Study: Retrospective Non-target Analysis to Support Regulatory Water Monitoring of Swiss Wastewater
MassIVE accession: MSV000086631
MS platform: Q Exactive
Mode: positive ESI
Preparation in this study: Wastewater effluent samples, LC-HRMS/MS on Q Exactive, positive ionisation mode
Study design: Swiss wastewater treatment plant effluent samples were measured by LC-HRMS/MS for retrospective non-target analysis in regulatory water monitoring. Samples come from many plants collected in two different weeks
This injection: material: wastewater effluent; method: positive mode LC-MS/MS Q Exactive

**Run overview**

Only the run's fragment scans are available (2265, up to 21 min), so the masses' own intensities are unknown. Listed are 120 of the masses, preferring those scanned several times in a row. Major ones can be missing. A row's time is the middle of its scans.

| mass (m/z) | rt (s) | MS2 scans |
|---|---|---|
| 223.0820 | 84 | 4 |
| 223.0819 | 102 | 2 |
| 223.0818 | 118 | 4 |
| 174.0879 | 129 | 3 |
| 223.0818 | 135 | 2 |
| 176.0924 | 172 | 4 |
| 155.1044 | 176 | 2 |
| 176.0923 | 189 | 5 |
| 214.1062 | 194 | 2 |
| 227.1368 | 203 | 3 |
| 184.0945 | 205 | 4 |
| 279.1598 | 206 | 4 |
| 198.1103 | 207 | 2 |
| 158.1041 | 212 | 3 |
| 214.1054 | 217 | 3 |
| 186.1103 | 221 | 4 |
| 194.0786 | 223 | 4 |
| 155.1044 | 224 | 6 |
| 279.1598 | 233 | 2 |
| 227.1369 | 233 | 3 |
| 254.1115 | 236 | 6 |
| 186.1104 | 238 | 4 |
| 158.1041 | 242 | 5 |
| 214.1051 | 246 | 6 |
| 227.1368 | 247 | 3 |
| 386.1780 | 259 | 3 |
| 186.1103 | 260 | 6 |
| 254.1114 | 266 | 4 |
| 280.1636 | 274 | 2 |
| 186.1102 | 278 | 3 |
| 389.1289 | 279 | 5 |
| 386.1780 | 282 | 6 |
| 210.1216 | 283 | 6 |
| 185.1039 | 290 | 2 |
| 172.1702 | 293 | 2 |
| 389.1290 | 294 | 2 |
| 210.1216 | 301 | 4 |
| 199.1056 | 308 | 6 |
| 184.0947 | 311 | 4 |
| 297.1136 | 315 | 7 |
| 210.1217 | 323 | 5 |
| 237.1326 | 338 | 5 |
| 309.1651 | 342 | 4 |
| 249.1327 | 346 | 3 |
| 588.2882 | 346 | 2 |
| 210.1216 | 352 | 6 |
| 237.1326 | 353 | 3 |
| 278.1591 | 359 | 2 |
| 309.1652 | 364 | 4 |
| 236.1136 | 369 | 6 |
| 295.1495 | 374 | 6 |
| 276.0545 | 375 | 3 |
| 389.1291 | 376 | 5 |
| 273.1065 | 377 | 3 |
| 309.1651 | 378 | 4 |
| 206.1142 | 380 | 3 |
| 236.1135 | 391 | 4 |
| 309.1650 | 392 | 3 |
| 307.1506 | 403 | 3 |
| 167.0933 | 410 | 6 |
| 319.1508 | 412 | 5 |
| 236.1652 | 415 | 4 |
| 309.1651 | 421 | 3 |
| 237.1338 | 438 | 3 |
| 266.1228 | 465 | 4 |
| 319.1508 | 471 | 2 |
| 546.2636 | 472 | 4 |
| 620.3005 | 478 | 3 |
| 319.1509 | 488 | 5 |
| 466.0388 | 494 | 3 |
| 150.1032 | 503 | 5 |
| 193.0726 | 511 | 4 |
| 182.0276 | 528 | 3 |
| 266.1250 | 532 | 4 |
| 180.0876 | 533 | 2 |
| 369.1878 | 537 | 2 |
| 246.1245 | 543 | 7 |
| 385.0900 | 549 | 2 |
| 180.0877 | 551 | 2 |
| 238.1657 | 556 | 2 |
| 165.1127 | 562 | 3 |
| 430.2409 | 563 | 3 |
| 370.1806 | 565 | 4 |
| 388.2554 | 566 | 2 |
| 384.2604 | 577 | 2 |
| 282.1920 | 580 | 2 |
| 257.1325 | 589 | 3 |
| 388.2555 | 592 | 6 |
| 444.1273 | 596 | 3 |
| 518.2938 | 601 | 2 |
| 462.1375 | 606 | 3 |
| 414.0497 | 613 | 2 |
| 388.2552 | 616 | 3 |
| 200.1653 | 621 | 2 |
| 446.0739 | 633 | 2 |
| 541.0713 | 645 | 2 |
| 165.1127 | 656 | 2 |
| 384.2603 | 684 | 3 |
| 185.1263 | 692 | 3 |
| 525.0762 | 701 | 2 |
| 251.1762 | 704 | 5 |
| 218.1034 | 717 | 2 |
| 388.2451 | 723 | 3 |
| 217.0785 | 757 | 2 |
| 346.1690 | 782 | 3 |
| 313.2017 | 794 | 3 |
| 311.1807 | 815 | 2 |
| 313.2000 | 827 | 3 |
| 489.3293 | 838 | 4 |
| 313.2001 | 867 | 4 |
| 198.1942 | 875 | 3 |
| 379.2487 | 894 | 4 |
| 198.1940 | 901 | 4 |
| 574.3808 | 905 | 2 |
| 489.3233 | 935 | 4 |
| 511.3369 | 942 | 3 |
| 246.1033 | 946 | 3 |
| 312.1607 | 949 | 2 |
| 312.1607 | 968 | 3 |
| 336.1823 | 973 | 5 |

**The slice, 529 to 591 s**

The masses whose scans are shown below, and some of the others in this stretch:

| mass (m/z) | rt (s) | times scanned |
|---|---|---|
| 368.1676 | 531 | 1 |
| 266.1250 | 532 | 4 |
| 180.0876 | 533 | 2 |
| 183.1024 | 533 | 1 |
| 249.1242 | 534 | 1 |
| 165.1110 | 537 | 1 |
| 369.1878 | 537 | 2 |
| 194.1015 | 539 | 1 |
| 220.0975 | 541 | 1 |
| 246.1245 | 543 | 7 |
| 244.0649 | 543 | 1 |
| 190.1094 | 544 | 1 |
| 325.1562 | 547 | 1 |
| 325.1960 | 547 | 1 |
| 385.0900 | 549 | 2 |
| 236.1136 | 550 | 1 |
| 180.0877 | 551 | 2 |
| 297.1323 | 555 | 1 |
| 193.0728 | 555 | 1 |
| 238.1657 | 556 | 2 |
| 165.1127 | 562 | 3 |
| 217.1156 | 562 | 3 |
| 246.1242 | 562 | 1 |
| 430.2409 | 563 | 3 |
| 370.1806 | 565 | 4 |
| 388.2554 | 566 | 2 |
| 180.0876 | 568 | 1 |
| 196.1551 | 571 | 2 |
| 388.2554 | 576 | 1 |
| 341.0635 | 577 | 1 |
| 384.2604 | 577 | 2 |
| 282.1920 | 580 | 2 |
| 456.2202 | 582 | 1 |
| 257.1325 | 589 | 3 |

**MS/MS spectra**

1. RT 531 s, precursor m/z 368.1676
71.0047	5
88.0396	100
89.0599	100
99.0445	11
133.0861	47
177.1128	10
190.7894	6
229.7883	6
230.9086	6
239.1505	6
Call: Tentative formulas, best first: C13H26N3O9+ 0.76. If right, neutral C13H25N3O9, [M+H]+. Under C13H26N3O9+: assigned product ions: 239.1505 C10H23O6+, 177.1128 C8H17O4+, 133.0861 C6H13O3+, 99.0445 C5H7O2+, 89.0599 C4H9O2+, 88.0396 C3H6NO2+. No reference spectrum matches.

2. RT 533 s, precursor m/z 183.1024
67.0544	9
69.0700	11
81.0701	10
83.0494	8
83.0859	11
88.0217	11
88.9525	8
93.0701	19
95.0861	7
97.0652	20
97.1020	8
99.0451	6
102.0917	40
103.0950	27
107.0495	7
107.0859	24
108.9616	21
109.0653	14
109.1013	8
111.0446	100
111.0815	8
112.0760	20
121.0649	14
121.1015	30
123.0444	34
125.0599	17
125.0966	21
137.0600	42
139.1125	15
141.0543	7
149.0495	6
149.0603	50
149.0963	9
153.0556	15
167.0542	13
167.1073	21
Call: C10H15O3+; most likely C10H14O3 as [M+H]+. No structure assigned. Estimated probability 0.78.
Peak assignments: 153.0556 C8H9O3+ (C2H6 lost) | 149.0603 C9H9O2+ | 141.0543 C7H9O3+ (C3H6 lost) | 139.1125 C9H15O+ (CO2 lost) | 137.0600 C8H9O2+ (C2H6O lost) | 125.0966 C8H13O+ (C2H2O2 lost) | 125.0599 C7H9O2+ (C3H6O lost) | 123.0444 C7H7O2+ (C3H8O lost) | 121.1015 C9H13+ (CH2O3 lost) | 121.0649 C8H9O+ (C2H6O2 lost) | 111.0815 C7H11O+ (C3H4O2 lost) | 111.0446 C6H7O2+ (C4H8O lost) | 109.1013 C8H13+ (C2H2O3 lost) | 109.0653 C7H9O+ (C3H6O2 lost) | 107.0859 C8H11+ (C2H4O3 lost) | 107.0495 C7H7O+ (C3H8O2 lost) | 99.0451 C5H7O2+ (C5H8O lost) | 97.1020 C7H13+ (C3H2O3 lost) | 97.0652 C6H9O+ (C4H6O2 lost) | 95.0861 C7H11+ (C3H4O3 lost) | 93.0701 C7H9+ (C3H6O3 lost) | 83.0859 C6H11+ | 83.0494 C5H7O+ | 81.0701 C6H9+ | 69.0700 C5H9+ | 67.0544 C5H7+

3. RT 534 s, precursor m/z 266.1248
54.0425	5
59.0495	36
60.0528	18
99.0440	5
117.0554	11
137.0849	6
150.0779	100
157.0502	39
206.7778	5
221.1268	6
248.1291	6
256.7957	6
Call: Tentative composition C11H16N5O3+. Estimated probability 0.67.
Peak assignments: 150.0779 C6H8N5+ | 117.0554 C5H9O3+ | 99.0440 C5H7O2+ | 59.0495 C3H7O+
Possible structures for C11H15N5O3 [M+H]+ (probability): N6-Methyl-deoxyadenosine, CNc1ncnc2c1ncn2C1CC(O)C(CO)O1 18% | 2-(hydroxymethyl)-5-(6-imino-3-methylpurin-9-yl)oxolan-3-ol, Cn1cnc(=N)c2ncn(C3CC(O)C(CO)O3)c21 7% | none of these 75%

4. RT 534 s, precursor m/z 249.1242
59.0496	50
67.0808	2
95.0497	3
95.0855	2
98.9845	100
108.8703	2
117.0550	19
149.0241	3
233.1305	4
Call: By mass alone: 117.0550 C5H9O3+, 59.0496 C3H7O+. No formula scored well. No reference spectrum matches.

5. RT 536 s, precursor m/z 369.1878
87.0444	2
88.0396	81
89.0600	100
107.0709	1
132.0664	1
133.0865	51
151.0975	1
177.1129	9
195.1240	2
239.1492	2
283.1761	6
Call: C14H29N2O9+; most likely C14H28N2O9 as [M+H]+. No structure assigned. Estimated probability 0.83. Likely class: Carboxylic acids and derivatives.
Peak assignments: 283.1761 C12H27O7+ (C2H2N2O2 lost) | 177.1129 C8H17O4+ | 133.0865 C6H13O3+ | 89.0600 C4H9O2+ | 88.0396 C3H6NO2+
Possible structures for C14H28N2O9 [M+H]+ (probability): NC(=O)NC(=O)OCCOCCOCCOCCOCCOCCO (in silico) 21% | none of these 79%

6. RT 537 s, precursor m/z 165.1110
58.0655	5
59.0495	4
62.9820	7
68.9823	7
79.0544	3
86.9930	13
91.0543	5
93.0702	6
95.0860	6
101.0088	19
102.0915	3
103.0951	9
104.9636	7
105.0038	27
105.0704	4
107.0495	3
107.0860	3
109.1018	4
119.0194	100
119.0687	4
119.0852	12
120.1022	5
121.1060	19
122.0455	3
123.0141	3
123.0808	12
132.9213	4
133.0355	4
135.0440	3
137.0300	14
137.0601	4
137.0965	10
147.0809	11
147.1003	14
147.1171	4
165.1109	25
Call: Mass differences fit H2O to 147.1003. By mass alone: 58.0655 C3H8N+. No formula scored well. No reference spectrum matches.

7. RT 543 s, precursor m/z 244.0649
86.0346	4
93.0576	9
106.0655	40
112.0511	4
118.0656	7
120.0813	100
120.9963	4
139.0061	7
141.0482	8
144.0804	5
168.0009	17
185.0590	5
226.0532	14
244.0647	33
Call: C10H14NO4S+; most likely C10H13NO4S as [M+H]+. No structure assigned. Estimated probability 0.74.
Peak assignments: 244.0647 C10H14NO4S+ (precursor) | 226.0532 C10H12NO3S+ (H2O lost) | 144.0804 C10H10N+ | 139.0061 C3H7O4S+ | 120.9963 C3H5O3S+ | 120.0813 C8H10N+ | 118.0656 C8H8N+ | 106.0655 C7H8N+

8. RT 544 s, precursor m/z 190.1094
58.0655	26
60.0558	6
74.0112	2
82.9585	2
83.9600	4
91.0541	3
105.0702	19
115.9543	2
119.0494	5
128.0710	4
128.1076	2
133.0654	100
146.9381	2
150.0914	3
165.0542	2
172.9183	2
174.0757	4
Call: By mass alone: 58.0655 C3H8N+. No formula scored well. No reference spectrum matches.

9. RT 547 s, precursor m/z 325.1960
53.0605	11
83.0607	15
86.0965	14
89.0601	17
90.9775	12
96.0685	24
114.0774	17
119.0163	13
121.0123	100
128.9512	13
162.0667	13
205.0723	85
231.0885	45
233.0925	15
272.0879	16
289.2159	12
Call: By mass alone: 89.0601 C4H9O2+, 86.0965 C5H12N+, 83.0607 C4H7N2+. Possible markers: 89.0601 (polyethylene glycol unit). No formula scored well. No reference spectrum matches.

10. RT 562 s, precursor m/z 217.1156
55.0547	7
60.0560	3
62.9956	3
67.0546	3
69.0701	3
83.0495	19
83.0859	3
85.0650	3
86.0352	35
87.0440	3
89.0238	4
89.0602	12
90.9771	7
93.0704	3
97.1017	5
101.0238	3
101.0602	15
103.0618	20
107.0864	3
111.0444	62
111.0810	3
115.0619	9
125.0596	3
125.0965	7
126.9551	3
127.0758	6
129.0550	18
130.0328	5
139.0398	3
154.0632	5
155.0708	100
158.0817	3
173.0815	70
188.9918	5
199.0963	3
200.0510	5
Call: By mass alone: 89.0602 C4H9O2+. No formula scored well. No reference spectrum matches.

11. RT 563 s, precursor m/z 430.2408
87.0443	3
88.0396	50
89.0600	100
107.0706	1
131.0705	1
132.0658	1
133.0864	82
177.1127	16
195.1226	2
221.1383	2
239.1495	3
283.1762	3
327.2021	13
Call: By mass alone: 133.0864 C6H13O3+, 89.0600 C4H9O2+, 88.0396 C3H6NO2+. Possible markers: 133.0864 (polyethylene glycol unit), 89.0600 (polyethylene glycol unit). No formula scored well. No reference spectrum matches.

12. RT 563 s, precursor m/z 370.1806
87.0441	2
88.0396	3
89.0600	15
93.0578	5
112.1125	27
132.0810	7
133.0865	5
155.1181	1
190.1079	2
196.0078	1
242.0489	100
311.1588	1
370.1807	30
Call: Likely Amisulpride, CCN1CCCC1CNC(=O)c1cc(S(=O)(=O)CC)c(N)cc1OC (C17H27N3O4S, [M+H]+). Estimated probability 0.88. Likely class: Benzene and substituted derivatives.
Peak assignments: 370.1807 C17H28N3O4S+ (precursor) | 242.0489 C10H12NO4S+ (piece *C(=O)c1cc(S(=O)(=O)CC)c(N)cc1OC) | 132.0810 C9H10N+ | 112.1125 C7H14N+ (piece *CC1CCCN1CC)
Possible structures for C17H27N3O4S [M+H]+ (probability): Amisulpride, CCN1CCCC1CNC(=O)c1cc(S(=O)(=O)CC)c(N)cc1OC 88% | none of these 12%

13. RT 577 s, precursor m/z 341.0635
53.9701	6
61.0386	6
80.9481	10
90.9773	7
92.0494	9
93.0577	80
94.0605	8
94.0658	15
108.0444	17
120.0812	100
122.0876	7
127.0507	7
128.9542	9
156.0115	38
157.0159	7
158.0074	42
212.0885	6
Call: By mass alone: 127.0507 C5H7N2O2+, 120.0812 C8H10N+, 108.0444 C6H6NO+, 94.0658 C6H8N+, 92.0494 C6H6N+. Possible markers: 120.0812 (phenylalanine immonium). No formula scored well. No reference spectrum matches.

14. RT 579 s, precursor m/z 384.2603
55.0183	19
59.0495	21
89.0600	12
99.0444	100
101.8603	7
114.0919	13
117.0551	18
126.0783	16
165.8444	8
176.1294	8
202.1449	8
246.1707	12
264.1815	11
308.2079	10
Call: C17H38NO8+; most likely C17H34O8 as [M+NH4]+. No structure assigned. A better scan would help confirm this. Estimated probability 0.90.
Peak assignments: 308.2079 C14H30NO6+ (C3H8O2 lost) | 264.1815 C12H26NO5+ | 202.1449 C10H20NO3+ | 176.1294 C8H18NO3+ | 117.0551 C5H9O3+ | 99.0444 C5H7O2+ | 89.0600 C4H9O2+ | 59.0495 C3H7O+ | 55.0183 C3H3O+

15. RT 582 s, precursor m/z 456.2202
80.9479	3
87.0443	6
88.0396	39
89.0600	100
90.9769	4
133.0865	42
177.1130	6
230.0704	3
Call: Tentative formulas, best first: C17H34N3O11+ 0.55. Under C17H34N3O11+: fragments: 177.1130 C8H17O4+, 133.0865 C6H13O3+, 89.0600 C4H9O2+, 88.0396 C3H6NO2+, 87.0443 C4H7O2+. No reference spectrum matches.

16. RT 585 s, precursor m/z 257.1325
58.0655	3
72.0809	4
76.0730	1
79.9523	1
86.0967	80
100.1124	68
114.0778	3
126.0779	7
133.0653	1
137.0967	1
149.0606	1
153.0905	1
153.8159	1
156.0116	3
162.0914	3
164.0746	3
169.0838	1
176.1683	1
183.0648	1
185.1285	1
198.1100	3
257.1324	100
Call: C12H21N2O2S+; most likely C12H20N2O2S as [M+H]+. No structure assigned. Estimated probability 0.98. Likely class: Benzene and substituted derivatives.
Peak assignments: 257.1324 C12H21N2O2S+ (precursor) | 164.0746 C6H14NO2S+ (C6H7N lost) | 162.0914 C10H12NO+ | 100.1124 C6H14N+ | 86.0967 C5H12N+ | 72.0809 C4H10N+
Possible structures for C12H20N2O2S [M+H]+ (probability): 4-[2-(diethylamino)ethylsulfonyl]aniline, CCN(CC)CCS(=O)(=O)c1ccc(N)cc1 34% | 2-[2-(diethylamino)ethylsulfonyl]aniline, CCN(CC)CCS(=O)(=O)c1ccccc1N 4% | none of these 62%

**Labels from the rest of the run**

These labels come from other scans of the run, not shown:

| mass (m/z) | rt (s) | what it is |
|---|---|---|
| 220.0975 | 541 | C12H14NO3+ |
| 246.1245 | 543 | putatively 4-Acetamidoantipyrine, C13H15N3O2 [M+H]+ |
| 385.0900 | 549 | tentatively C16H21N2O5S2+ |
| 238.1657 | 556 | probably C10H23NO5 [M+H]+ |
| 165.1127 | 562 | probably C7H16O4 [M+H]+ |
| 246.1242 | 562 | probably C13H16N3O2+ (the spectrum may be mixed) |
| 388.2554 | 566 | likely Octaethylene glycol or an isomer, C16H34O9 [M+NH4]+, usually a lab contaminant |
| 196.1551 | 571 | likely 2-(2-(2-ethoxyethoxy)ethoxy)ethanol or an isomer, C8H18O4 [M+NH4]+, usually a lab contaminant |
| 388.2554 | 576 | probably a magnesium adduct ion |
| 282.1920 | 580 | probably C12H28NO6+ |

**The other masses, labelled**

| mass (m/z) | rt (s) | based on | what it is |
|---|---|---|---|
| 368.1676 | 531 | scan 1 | unassigned |
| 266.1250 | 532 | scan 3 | tentatively C11H16N5O3+ |
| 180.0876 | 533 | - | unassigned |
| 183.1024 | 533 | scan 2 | probably C10H14O3 [M+H]+ |
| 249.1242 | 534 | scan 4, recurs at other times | unassigned (perhaps background, or a peak's tail) |
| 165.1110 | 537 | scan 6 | unassigned |
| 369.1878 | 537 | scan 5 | probably C14H28N2O9 [M+H]+ |
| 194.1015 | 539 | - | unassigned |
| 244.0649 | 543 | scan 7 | probably C10H13NO4S [M+H]+ |
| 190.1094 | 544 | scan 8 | unassigned |
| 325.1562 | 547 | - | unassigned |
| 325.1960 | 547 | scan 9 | unassigned |
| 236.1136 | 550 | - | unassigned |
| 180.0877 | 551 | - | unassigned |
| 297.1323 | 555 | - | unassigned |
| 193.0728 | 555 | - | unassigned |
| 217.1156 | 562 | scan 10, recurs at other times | unassigned (perhaps background, or a peak's tail) |
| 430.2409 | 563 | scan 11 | unassigned |
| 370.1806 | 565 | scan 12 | likely Amisulpride, C17H27N3O4S [M+H]+ |
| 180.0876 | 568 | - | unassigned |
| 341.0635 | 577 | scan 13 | unassigned |
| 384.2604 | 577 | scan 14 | probably C17H34O8 [M+NH4]+ |
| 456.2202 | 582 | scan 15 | unassigned |
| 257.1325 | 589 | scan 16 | probably C12H20N2O2S [M+H]+ |